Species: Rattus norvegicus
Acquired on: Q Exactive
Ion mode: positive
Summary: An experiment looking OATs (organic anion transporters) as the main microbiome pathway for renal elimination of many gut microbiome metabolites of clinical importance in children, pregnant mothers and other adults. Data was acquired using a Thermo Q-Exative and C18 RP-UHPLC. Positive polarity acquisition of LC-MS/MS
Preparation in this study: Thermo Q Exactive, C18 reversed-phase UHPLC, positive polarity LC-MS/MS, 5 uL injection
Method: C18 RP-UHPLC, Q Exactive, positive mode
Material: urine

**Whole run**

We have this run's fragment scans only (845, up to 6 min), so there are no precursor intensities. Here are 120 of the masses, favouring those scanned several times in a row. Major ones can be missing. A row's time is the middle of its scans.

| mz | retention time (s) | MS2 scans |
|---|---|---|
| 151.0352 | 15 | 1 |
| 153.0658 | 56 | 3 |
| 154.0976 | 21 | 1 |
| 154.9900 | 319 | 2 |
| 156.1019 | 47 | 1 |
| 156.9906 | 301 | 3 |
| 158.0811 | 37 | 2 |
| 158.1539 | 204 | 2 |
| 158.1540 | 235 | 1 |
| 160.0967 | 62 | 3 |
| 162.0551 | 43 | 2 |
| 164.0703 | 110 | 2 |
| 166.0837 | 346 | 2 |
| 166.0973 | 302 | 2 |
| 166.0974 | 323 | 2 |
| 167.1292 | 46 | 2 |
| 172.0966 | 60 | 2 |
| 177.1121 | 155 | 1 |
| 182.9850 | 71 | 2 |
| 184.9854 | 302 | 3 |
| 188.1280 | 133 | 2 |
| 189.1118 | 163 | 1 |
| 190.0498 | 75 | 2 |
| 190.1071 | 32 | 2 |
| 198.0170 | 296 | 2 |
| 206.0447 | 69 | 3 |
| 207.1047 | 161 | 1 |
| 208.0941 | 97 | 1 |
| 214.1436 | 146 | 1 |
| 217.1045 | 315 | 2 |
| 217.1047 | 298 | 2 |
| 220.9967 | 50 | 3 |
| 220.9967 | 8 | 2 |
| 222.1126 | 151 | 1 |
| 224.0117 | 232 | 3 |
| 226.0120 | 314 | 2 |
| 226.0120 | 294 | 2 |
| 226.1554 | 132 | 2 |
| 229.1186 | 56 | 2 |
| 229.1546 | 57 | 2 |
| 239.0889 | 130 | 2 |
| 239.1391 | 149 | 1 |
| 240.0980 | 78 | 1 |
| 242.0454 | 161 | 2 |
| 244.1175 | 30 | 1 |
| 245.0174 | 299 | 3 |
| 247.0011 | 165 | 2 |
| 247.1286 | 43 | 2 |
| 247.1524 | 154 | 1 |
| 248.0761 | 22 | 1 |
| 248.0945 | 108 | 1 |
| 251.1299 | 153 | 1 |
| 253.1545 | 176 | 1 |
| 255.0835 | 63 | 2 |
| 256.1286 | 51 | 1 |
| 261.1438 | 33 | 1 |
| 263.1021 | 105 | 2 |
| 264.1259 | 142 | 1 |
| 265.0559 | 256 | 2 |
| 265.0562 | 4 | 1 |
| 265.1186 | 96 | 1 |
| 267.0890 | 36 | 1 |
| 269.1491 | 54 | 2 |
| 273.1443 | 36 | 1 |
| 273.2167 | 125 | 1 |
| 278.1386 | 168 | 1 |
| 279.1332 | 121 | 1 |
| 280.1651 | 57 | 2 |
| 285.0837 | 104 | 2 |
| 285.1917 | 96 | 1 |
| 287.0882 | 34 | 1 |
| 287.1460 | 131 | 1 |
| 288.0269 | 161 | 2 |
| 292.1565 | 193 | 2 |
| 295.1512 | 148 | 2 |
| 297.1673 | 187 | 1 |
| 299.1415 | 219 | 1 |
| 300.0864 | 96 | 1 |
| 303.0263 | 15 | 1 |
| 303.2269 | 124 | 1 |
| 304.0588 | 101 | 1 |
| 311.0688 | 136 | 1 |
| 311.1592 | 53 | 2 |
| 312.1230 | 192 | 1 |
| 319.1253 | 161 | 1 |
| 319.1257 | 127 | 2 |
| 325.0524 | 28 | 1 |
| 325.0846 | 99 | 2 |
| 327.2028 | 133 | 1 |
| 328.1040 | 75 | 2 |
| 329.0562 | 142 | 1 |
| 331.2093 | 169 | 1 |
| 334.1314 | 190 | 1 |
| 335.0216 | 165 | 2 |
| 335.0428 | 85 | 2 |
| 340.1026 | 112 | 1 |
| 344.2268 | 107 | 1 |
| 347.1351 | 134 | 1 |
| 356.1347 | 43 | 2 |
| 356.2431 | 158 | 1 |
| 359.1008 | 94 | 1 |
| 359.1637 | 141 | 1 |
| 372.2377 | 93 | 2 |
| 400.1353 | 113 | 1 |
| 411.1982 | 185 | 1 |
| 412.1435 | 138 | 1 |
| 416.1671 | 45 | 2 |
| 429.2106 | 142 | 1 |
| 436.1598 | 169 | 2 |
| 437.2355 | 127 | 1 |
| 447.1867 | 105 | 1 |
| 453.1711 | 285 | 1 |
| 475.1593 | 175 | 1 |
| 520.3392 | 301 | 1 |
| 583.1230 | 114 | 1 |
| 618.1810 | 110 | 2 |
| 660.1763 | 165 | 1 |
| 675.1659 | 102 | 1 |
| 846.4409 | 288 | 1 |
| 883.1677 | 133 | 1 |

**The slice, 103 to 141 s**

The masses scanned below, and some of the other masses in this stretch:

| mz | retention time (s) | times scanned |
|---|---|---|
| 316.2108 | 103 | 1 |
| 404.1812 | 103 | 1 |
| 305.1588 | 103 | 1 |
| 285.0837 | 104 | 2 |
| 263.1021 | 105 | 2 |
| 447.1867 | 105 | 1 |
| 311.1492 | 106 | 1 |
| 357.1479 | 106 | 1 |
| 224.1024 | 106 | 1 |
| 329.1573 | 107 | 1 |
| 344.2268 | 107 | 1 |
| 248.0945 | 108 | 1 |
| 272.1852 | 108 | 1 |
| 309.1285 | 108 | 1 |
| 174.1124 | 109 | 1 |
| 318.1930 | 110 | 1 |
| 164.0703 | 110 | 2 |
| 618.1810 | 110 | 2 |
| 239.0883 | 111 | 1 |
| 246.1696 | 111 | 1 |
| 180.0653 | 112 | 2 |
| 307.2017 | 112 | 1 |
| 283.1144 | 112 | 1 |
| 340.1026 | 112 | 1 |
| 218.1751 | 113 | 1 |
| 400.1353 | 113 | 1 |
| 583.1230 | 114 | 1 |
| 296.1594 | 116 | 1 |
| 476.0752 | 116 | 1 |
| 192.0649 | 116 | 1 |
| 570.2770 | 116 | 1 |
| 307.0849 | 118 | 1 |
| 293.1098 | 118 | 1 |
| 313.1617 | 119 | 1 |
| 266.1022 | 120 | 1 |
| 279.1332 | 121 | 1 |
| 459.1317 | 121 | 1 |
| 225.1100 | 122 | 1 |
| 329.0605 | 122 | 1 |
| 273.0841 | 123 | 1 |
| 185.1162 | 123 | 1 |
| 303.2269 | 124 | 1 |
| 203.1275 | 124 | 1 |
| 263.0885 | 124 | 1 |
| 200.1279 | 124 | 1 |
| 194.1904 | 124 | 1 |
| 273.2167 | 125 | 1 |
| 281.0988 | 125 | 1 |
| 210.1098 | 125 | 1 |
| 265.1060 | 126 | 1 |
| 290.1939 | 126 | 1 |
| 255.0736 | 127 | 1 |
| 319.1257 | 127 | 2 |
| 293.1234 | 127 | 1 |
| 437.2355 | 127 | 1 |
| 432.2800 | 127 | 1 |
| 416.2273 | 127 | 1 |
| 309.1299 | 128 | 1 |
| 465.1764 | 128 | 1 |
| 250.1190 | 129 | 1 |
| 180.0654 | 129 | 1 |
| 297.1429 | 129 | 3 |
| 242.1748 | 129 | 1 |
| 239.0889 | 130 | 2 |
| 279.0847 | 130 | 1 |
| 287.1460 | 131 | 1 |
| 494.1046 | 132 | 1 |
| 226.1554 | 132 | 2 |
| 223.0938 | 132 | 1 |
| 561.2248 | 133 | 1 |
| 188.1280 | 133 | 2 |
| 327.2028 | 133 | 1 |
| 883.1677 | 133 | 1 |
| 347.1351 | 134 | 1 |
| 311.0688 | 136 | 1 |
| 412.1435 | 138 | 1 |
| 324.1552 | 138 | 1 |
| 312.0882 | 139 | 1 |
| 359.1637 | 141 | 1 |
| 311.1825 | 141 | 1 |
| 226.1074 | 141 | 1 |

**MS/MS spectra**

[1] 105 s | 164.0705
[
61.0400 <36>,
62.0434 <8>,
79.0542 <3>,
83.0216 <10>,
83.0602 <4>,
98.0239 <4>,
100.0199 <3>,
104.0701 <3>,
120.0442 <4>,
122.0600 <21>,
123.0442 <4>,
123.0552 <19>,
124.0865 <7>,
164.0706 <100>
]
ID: Ion C9H10NO2+, likely [M+H]+ of C9H9NO2; structure open.

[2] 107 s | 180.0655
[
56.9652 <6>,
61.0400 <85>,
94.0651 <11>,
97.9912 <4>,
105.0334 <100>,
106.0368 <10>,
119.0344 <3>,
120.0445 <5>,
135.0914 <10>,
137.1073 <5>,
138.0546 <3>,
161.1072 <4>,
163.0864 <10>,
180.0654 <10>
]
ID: [M+H]+ of C9H9NO3, probably Hippuric acid, O=C(O)CNC(=O)c1ccccc1. Confidence 0.85.
Peak assignments: 94.0651 C6H8N+ loss of C3H2O3; 105.0334 C7H5O+ benzoyl; 120.0445 C7H6NO+ (*NC(=O)c1ccccc1); 180.0654 C9H10NO3+ precursor
Structure candidates for C9H9NO3 [M+H]+, most likely first: Hippuric acid, O=C(O)CNC(=O)c1ccccc1 (0.85); something else (0.15)

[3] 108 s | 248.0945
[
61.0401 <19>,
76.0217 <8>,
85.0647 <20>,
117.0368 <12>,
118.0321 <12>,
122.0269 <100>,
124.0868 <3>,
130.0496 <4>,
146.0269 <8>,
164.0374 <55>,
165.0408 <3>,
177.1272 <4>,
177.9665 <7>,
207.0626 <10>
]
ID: Ion C10H18NO4S+, likely [M+H]+ of C10H17NO4S; structure open. Confidence 0.93. Likely class: Carboxylic acids and derivatives.
Peak assignments: 76.0217 C2H6NS+; 85.0647 C5H9O+; 117.0368 C5H9OS+; 118.0321 C4H8NOS+; 122.0269 C3H8NO2S+; 146.0269 C5H8NO2S+; 164.0374 C5H10NO3S+ loss of C5H8O
Structure candidates for C10H17NO4S [M+H]+, most likely first: CC(=O)NC(CSC(C)(C)CC=O)C(=O)O (in silico) (0.05); CCC(=O)CCSCC(NC(C)=O)C(=O)O (in silico) (0.05); CC(=O)CC(C)SCC(NC(C)=O)C(=O)O (in silico) (0.04); something else (0.86)

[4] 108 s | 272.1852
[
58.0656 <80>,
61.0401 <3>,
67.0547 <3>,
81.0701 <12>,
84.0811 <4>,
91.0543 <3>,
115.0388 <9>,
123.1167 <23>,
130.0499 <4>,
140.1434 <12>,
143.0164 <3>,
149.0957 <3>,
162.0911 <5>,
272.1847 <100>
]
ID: Ion C14H26NO4+, likely [M+H]+ of C14H25NO4; structure open. Confidence 0.96.
Peak assignments: 58.0656 C3H8N+; 81.0701 C6H9+; 84.0811 C5H10N+; 91.0543 C7H7+; 115.0388 C5H7O3+; 123.1167 C9H15+; 130.0499 C5H8NO3+; 140.1434 C9H18N+; 272.1847 C14H26NO4+ precursor
Structure candidates for C14H25NO4 [M+H]+, most likely first: COC(=O)CCC(=O)OC1CC(C)(C)NC(C)(C)C1 (0.25); CC1(C)CC(OC(=O)CCCC(=O)O)CC(C)(C)N1 (0.23); CC(CC(=O)OC1CC(C)(C)NC(C)(C)C1)C(=O)O (0.04); something else (0.48)

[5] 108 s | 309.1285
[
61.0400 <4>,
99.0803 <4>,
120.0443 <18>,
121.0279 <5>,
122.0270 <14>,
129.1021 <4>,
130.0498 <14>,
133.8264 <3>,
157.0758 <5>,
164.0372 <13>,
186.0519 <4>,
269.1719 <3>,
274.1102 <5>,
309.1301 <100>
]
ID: Fragments with one fitting formula: 157.0758 C10H9N2+, 130.0498 C5H8NO3+, 129.1021 C6H13N2O+, 99.0803 C6H11O+.

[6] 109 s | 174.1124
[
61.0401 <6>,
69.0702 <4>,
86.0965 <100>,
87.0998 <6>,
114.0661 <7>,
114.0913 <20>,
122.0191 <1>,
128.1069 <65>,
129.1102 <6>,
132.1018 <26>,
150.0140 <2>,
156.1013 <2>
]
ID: Putatively N-acetyl-l-leucine (C8H15NO3, [M+H]+): CC(=O)NC(CC(C)C)C(=O)O Ambiguous: N-Acetyl-D-allo-isoleucine (CCC(C)C(NC(C)=O)C(=O)O) fits too.
Peak assignments: 86.0965 C5H12N+ loss of C3H4O3; 128.1069 C7H14NO+ loss of CH2O2; 132.1018 C6H14NO2+ loss of C2H2O; 156.1013 C8H14NO2+ loss of H2O

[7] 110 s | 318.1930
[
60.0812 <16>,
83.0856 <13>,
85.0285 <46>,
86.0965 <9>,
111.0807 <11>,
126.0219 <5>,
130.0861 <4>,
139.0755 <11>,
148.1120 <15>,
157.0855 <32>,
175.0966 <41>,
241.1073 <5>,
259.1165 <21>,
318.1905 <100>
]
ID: Fragments with one fitting formula: 148.1120 C10H14N+, 130.0861 C6H12NO2+, 111.0807 C7H11O+, 86.0965 C5H12N+, 85.0285 C4H5O2+, 83.0856 C6H11+, 60.0812 C3H10N+.

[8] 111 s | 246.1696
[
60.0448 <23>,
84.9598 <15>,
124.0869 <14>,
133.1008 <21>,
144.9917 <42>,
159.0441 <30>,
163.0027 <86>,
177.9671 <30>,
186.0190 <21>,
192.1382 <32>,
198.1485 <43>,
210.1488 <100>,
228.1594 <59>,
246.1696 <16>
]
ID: The ion is C12H24NO4+. Confidence 0.99.
Peak assignments: 60.0448 C2H6NO+; 133.1008 C10H13+; 192.1382 C12H18NO+ loss of 3 H2O; 198.1485 C11H20NO2+ loss of CH4O2; 210.1488 C12H20NO2+ loss of 2 H2O; 228.1594 C12H22NO3+ loss of H2O; 246.1696 C12H24NO4+ precursor

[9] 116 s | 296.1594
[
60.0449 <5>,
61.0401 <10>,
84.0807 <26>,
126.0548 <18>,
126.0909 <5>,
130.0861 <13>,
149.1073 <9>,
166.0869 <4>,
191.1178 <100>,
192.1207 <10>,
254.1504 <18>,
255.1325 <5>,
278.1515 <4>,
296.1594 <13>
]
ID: Ion formula probably C14H22N3O4+. Confidence 0.66.
Peak assignments: 60.0449 C2H6NO+; 84.0807 C5H10N+; 126.0548 C6H8NO2+; 126.0909 C7H12NO+; 130.0861 C6H12NO2+; 149.1073 C9H13N2+; 166.0869 C9H12NO2+; 191.1178 C11H15N2O+; 254.1504 C12H20N3O3+ loss of C2H2O; 296.1594 C14H22N3O4+ precursor
Structure candidates for C14H18N2O4 [M+NH4]+, most likely first: 2-(2-acetamidopropanoylamino)-3-phenylpropanoic acid, CC(=O)NC(C)C(=O)NC(Cc1ccccc1)C(=O)O (0.15); something else (0.85)

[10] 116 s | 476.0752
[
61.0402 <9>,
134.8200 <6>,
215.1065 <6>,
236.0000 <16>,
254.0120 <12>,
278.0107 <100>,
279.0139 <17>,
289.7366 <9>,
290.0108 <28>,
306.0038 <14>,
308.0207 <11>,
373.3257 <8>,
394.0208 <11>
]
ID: Ranked ion formulas (unconfirmed): C20H18N3O9S+, score 0.40.

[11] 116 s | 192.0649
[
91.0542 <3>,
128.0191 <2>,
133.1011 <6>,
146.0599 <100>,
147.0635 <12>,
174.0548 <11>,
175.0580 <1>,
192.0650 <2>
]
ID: [M+H]+ of C10H9NO3; best candidate, uncertain: 5-hydroxyindole-3-acetic acid, O=C(O)Cc1c[nH]c2ccc(O)cc12. Confidence 0.56. Likely class: Indoles and derivatives.
Peak assignments: 146.0599 C9H8NO+ loss of CH2O2; 174.0548 C10H8NO2+ loss of H2O; 192.0650 C10H10NO3+ precursor
Structure candidates for C10H9NO3 [M+H]+, most likely first: 5-hydroxyindole-3-acetic acid, O=C(O)Cc1c[nH]c2ccc(O)cc12 (0.56); (2-oxo-2,3-dihydro-1H-indol-3-yl)acetic acid, O=C(O)CC1C(O)=Nc2ccccc21 (0.07); something else (0.37)

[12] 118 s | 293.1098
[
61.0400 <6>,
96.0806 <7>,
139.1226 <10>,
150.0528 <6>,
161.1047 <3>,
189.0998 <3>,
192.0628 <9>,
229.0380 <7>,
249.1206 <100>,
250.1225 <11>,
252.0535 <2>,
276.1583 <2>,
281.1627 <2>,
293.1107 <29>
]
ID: Precursor loses CO2 to 249.1206. Fragments with one fitting formula: 139.1226 C8H15N2+, 96.0806 C6H10N+.

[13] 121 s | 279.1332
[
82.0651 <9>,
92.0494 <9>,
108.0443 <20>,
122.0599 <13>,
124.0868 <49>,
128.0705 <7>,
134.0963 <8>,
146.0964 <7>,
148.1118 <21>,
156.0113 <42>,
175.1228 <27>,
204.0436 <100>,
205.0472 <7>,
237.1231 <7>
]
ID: Ion formula probably C14H19N2O4+. Another ion of the same compound would help confirm this.

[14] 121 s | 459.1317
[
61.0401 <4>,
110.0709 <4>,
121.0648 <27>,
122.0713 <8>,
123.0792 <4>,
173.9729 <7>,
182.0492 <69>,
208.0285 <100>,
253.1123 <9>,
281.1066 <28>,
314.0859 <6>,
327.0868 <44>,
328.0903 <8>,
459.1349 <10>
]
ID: [M+H]+ of C16H22N6O8S, probably CSc1nc(NC(=O)NC(C(=O)O)C(C)O)c2ncn(C3OC(CO)C(O)C3O)c2n1. Confidence 0.71.
Peak assignments: 110.0709 C5H8N3+; 121.0648 C8H9O+; 122.0713 C6H8N3+; 182.0492 C6H8N5S+; 208.0285 C7H6N5OS+; 253.1123 C11H17N4OS+; 281.1066 C12H17N4O2S+; 314.0859 C13H16NO8+; 327.0868 C11H15N6O4S+ (*n1cnc2c(NC(=O)NC(C(=O)O)C(C)O)nc(SC)nc21)
Structure candidates for C16H22N6O8S [M+H]+, most likely first: CSc1nc(NC(=O)NC(C(=O)O)C(C)O)c2ncn(C3OC(CO)C(O)C3O)c2n1 (0.71); something else (0.29)

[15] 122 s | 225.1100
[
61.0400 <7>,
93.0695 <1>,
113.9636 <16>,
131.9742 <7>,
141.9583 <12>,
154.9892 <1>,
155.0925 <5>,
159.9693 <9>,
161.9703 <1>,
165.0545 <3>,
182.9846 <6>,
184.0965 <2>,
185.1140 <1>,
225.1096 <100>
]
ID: The ion is C10H18NaO4+. Another ion of the same compound would help confirm this.

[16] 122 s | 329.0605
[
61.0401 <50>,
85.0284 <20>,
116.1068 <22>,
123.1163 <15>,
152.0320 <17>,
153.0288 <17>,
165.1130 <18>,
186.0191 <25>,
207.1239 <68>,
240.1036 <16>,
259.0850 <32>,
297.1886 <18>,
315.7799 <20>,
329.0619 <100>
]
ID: Precursor loses C6H8O6 to 153.0288. Fragments with one fitting formula: 153.0288 C6H5N2O3+, 123.1163 C9H15+, 116.1068 C6H14NO+, 85.0284 C4H5O2+.

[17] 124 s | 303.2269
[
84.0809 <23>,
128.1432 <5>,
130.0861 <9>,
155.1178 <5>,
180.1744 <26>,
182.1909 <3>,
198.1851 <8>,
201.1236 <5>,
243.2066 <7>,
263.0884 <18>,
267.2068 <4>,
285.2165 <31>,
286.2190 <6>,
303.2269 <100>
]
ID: Level 3: related to the [M+H]+ ion of a known compound, CC(=O)NC(CCCCNCC(C)O)C(=O)O, with +C4H8 (+56.0626 Da). 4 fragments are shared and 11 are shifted. Likely C15H30N2O4, observed as [M+H]+. The scaffold is a hypothesis.
Peak assignments: 84.0809 C5H10N+; 128.1432 C8H18N+; 130.0861 C6H12NO2+; 180.1744 C12H22N+; 182.1909 C12H24N+; 198.1851 C12H24NO+; 243.2066 C13H27N2O2+ loss of C2H4O2; 267.2068 C15H27N2O2+ loss of 2 H2O; 285.2165 C15H29N2O3+ loss of H2O; 303.2269 C15H31N2O4+ precursor

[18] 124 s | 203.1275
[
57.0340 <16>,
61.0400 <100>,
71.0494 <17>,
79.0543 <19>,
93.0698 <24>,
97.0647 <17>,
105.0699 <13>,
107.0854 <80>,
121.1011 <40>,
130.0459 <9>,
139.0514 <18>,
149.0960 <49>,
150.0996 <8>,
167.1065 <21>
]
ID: Ion C10H19O4+, likely [M+H]+ of C10H18O4; structure open. Confidence 0.85.
Peak assignments: 57.0340 C3H5O+; 71.0494 C4H7O+; 79.0543 C6H7+; 93.0698 C7H9+; 97.0647 C6H9O+; 105.0699 C8H9+; 107.0854 C8H11+; 121.1011 C9H13+; 149.0960 C10H13O+ loss of 3 H2O; 167.1065 C10H15O2+ loss of 2 H2O

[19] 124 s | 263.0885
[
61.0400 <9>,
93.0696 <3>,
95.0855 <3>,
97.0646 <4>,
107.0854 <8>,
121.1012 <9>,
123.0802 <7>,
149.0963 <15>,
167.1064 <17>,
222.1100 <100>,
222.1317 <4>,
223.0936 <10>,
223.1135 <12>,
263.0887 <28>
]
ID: Ion formula probably C12H16NaO5+. Much of the strong signal is not assigned to this ion.

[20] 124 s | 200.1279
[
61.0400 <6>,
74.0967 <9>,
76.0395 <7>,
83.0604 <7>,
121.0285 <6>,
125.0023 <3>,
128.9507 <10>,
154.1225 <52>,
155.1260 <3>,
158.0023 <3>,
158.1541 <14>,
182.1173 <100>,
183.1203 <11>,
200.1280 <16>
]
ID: The ion is C10H18NO3+. Confidence 1.00.
Peak assignments: 74.0967 C4H12N+; 76.0395 C2H6NO2+; 154.1225 C9H16NO+ loss of CH2O2; 182.1173 C10H16NO2+ loss of H2O; 200.1280 C10H18NO3+ precursor

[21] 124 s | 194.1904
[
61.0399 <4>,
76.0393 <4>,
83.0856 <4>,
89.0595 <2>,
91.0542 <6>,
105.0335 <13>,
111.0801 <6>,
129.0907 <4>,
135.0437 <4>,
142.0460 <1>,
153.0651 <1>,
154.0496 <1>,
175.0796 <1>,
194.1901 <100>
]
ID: Fragments with one fitting formula: 83.0856 C6H11+.

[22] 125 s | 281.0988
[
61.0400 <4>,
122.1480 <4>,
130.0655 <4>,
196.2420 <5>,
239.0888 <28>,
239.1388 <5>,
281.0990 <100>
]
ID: Precursor loses C2H2O to 239.0888.

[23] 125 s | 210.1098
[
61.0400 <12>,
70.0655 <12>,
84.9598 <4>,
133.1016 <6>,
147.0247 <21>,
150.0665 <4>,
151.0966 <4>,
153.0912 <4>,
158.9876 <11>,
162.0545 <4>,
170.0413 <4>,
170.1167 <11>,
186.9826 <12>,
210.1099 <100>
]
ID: The ion is C9H17NNaO3+. Another ion of the same compound would help confirm this.

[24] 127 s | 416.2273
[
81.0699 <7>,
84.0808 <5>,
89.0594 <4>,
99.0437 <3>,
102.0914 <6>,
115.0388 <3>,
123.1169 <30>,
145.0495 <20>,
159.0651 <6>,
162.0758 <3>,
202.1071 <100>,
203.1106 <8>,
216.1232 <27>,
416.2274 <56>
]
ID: Ion C20H34NO8+, likely [M+H]+ of C20H33NO8; structure open. Confidence 0.94.
Peak assignments: 81.0699 C6H9+; 84.0808 C5H10N+; 102.0914 C5H12NO+; 123.1169 C9H15+; 145.0495 C6H9O4+; 159.0651 C7H11O4+; 202.1071 C9H16NO4+; 216.1232 C10H18NO4+; 416.2274 C20H34NO8+ precursor

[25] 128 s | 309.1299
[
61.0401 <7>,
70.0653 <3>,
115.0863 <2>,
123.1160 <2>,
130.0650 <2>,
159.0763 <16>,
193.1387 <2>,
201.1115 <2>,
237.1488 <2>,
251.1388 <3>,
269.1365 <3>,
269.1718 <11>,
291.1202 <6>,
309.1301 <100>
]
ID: Precursor loses H2O to 291.1202. Fragments with one fitting formula: 159.0763 C6H11N2O3+, 123.1160 C9H15+, 115.0863 C5H11N2O+, 70.0653 C4H8N+.

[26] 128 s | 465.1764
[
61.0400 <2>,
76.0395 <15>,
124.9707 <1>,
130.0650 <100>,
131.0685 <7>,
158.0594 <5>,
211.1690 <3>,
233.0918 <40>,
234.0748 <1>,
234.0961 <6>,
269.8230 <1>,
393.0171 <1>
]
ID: The ion is C24H25N4O6+. Confidence 1.00.
Peak assignments: 76.0395 C2H6NO2+; 130.0650 C9H8N+; 158.0594 C10H8NO+; 233.0918 C12H13N2O3+

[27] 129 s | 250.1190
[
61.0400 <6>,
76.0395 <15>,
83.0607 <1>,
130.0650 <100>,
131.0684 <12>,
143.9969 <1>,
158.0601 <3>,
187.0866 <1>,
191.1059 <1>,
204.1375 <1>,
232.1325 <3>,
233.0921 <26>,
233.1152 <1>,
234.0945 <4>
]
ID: Ranked ion formulas (unconfirmed): C12H16N3O3+, score 0.89. Under C12H16N3O3+: assigned product ions: 233.0921 C12H13N2O3+, 130.0650 C9H8N+, 76.0395 C2H6NO2+. Precursor loses NH3 to 233.0921.

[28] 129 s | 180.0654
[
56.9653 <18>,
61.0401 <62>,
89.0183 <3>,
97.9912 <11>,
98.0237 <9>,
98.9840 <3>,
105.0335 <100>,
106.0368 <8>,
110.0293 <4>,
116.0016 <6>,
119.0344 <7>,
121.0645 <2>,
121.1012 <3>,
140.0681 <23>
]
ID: The ion is C9H10NO3+. Much of the strong signal is not assigned to this ion.

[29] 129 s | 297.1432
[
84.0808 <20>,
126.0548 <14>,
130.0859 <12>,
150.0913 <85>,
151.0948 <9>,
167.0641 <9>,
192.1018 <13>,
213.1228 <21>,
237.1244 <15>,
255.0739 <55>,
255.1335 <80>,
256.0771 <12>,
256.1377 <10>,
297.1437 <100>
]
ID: Ion formula probably C14H21N2O5+. Confidence 0.51.
Peak assignments: 84.0808 C5H10N+; 126.0548 C6H8NO2+; 130.0859 C6H12NO2+; 150.0913 C9H12NO+; 192.1018 C11H14NO2+; 213.1228 C10H17N2O3+ loss of C4H4O2; 255.1335 C12H19N2O4+ loss of C2H2O; 297.1437 C14H21N2O5+ precursor

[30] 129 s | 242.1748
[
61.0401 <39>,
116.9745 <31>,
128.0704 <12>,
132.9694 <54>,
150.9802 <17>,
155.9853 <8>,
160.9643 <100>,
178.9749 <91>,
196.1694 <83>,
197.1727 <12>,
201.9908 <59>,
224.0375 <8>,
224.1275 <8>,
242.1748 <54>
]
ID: The ion is C13H24NO3+. This scan alone may not settle the call. Much of the strong signal is not assigned to this ion.

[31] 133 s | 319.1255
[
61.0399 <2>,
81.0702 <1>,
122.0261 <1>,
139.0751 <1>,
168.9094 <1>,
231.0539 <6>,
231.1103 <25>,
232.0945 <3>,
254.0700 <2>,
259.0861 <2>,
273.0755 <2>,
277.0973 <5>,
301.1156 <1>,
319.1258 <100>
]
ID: Ion formula probably C14H20N2NaO5+. Confidence 0.61.
Peak assignments: 139.0751 C8H11O2+; 231.1103 C11H16N2NaO2+ loss of C3H4O3; 232.0945 C11H15NNaO3+ loss of C3H5NO2; 301.1156 C14H18N2NaO4+ loss of H2O; 319.1258 C14H20N2NaO5+ precursor

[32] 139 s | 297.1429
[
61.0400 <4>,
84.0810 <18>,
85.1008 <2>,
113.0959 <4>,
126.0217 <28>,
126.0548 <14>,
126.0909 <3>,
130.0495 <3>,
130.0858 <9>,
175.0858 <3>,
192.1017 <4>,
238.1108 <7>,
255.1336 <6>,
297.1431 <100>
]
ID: Ion C14H21N2O5+, likely [M+H]+ of C14H20N2O5; structure open. Confidence 0.87. Likely class: Carboxylic acids and derivatives. This scan alone may not settle the call.
Peak assignments: 84.0810 C5H10N+; 85.1008 C6H13+; 113.0959 C7H13O+; 126.0548 C6H8NO2+; 126.0909 C7H12NO+; 130.0495 C5H8NO3+; 130.0858 C6H12NO2+; 175.0858 C10H11N2O+; 192.1017 C11H14NO2+; 255.1336 C12H19N2O4+ loss of C2H2O; 297.1431 C14H21N2O5+ precursor
Structure candidates, most likely first: CC(=O)NC(CCCCn1ccc(=O)c(O)c1C)C(=O)O as [M+H]+ (in silico) (0.05); CC(=O)NC(CCCC[n+]1cc(O)cc(CO)c1)C(=O)O as [M]+ (0.05); CC(=O)NC(CCCCn1cc(O)c(=O)cc1C)C(=O)O as [M+H]+ (in silico) (0.04); something else (0.86)

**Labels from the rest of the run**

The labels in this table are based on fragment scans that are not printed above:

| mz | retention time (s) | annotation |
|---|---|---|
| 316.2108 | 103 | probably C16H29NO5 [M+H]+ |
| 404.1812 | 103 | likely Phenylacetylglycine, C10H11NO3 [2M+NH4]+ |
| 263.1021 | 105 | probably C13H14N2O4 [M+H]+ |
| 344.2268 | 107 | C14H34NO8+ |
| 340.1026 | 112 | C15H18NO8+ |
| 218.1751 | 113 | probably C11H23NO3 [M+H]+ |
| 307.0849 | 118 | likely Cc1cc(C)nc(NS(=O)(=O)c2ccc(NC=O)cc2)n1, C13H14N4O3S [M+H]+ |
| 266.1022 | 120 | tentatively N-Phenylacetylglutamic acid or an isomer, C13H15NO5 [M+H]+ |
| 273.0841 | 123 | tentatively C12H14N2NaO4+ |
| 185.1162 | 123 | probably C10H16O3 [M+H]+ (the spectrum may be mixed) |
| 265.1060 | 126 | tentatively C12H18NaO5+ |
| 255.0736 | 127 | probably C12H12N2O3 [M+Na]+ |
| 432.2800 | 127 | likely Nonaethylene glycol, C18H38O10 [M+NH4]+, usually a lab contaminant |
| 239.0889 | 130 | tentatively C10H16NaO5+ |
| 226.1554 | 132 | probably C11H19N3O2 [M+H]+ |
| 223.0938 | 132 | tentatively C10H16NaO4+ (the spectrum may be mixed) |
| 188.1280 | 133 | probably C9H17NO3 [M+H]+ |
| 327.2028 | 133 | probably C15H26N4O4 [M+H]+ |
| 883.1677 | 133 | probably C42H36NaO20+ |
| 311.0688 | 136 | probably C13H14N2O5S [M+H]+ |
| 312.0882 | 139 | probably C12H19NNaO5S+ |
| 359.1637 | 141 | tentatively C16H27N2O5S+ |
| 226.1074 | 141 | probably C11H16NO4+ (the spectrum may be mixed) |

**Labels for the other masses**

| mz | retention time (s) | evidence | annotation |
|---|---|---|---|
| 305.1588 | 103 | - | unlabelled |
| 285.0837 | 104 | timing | probably [M+Na]+ of the molecule that gives 263.1021 (C13H14N2O4) |
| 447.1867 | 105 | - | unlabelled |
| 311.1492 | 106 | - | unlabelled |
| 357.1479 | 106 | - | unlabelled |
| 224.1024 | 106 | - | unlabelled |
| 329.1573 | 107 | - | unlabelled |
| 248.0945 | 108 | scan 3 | probably C10H17NO4S [M+H]+ |
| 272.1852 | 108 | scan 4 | probably C14H25NO4 [M+H]+ |
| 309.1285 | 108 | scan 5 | unlabelled |
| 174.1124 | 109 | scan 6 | putatively N-acetyl-l-leucine or an isomer, C8H15NO3 [M+H]+ |
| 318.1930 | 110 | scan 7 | unlabelled |
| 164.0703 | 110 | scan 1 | probably C9H9NO2 [M+H]+ |
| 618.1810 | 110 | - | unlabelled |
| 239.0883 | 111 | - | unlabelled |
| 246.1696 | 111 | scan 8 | C12H24NO4+ |
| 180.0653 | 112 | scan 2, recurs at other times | likely Hippuric acid, C9H9NO3 [M+H]+ (perhaps background, or a peak's tail) |
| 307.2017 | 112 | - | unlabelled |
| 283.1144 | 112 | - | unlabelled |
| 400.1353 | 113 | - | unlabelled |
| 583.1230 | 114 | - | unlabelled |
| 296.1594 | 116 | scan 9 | tentatively C14H22N3O4+ |
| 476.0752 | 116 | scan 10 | unlabelled |
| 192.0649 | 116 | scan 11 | tentatively 5-hydroxyindole-3-acetic acid, C10H9NO3 [M+H]+ |
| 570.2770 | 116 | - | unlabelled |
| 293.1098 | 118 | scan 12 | unlabelled |
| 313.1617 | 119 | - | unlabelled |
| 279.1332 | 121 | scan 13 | tentatively C14H19N2O4+ |
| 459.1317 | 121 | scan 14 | likely CSc1nc(NC(=O)NC(C(=O)O)C(C)O)c2ncn(C3OC(CO)C(O)C3O)c2n1, C16H22N6O8S [M+H]+ |
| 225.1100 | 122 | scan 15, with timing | probably [M+Na]+ of the molecule that gives 203.1275 (C10H18O4) |
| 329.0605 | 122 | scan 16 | unlabelled |
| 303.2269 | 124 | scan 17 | probably C15H30N2O4 [M+H]+ |
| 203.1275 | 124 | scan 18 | probably C10H18O4 [M+H]+ |
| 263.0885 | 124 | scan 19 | tentatively C12H16NaO5+ (the spectrum may be mixed) |
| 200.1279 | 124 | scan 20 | C10H18NO3+ |
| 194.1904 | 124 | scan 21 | unlabelled |
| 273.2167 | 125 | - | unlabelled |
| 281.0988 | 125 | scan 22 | unlabelled |
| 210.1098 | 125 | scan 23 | probably C9H17NNaO3+ |
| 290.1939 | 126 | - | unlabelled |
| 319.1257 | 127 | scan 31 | tentatively C14H20N2NaO5+ |
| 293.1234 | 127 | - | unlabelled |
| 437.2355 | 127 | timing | probably [M+Na]+ of the molecule that gives 432.2800 (likely Nonaethylene glycol), usually a lab contaminant |
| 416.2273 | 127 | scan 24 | probably C20H33NO8 [M+H]+ |
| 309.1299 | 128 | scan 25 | unlabelled |
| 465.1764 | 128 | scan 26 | C24H25N4O6+ |
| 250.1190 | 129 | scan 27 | unlabelled |
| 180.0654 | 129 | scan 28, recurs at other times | probably C9H10NO3+ (the spectrum may be mixed) (perhaps background, or a peak's tail) |
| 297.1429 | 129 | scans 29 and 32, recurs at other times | probably C14H20N2O5 [M+H]+ (perhaps background, or a peak's tail) |
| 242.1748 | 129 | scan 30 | probably C13H24NO3+ (the spectrum may be mixed) |
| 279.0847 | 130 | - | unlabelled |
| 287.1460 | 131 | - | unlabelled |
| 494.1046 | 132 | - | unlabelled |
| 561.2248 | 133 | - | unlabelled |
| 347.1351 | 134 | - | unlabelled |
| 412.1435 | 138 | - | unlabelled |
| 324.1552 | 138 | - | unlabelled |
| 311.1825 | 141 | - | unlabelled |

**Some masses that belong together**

- At 105 s, 2 masses probably come from one molecule, C13H14N2O4: 263.1021 [M+H]+ and 285.0837 [M+Na]+.
- At 124 s, 2 masses probably come from one molecule, C10H18O4: 203.1275 [M+H]+ and 225.1100 [M+Na]+.
- At 127 s, 2 masses probably come from one molecule, likely Nonaethylene glycol (C18H38O10), usually a lab contaminant: 432.2800 [M+NH4]+ and 437.2355 [M+Na]+.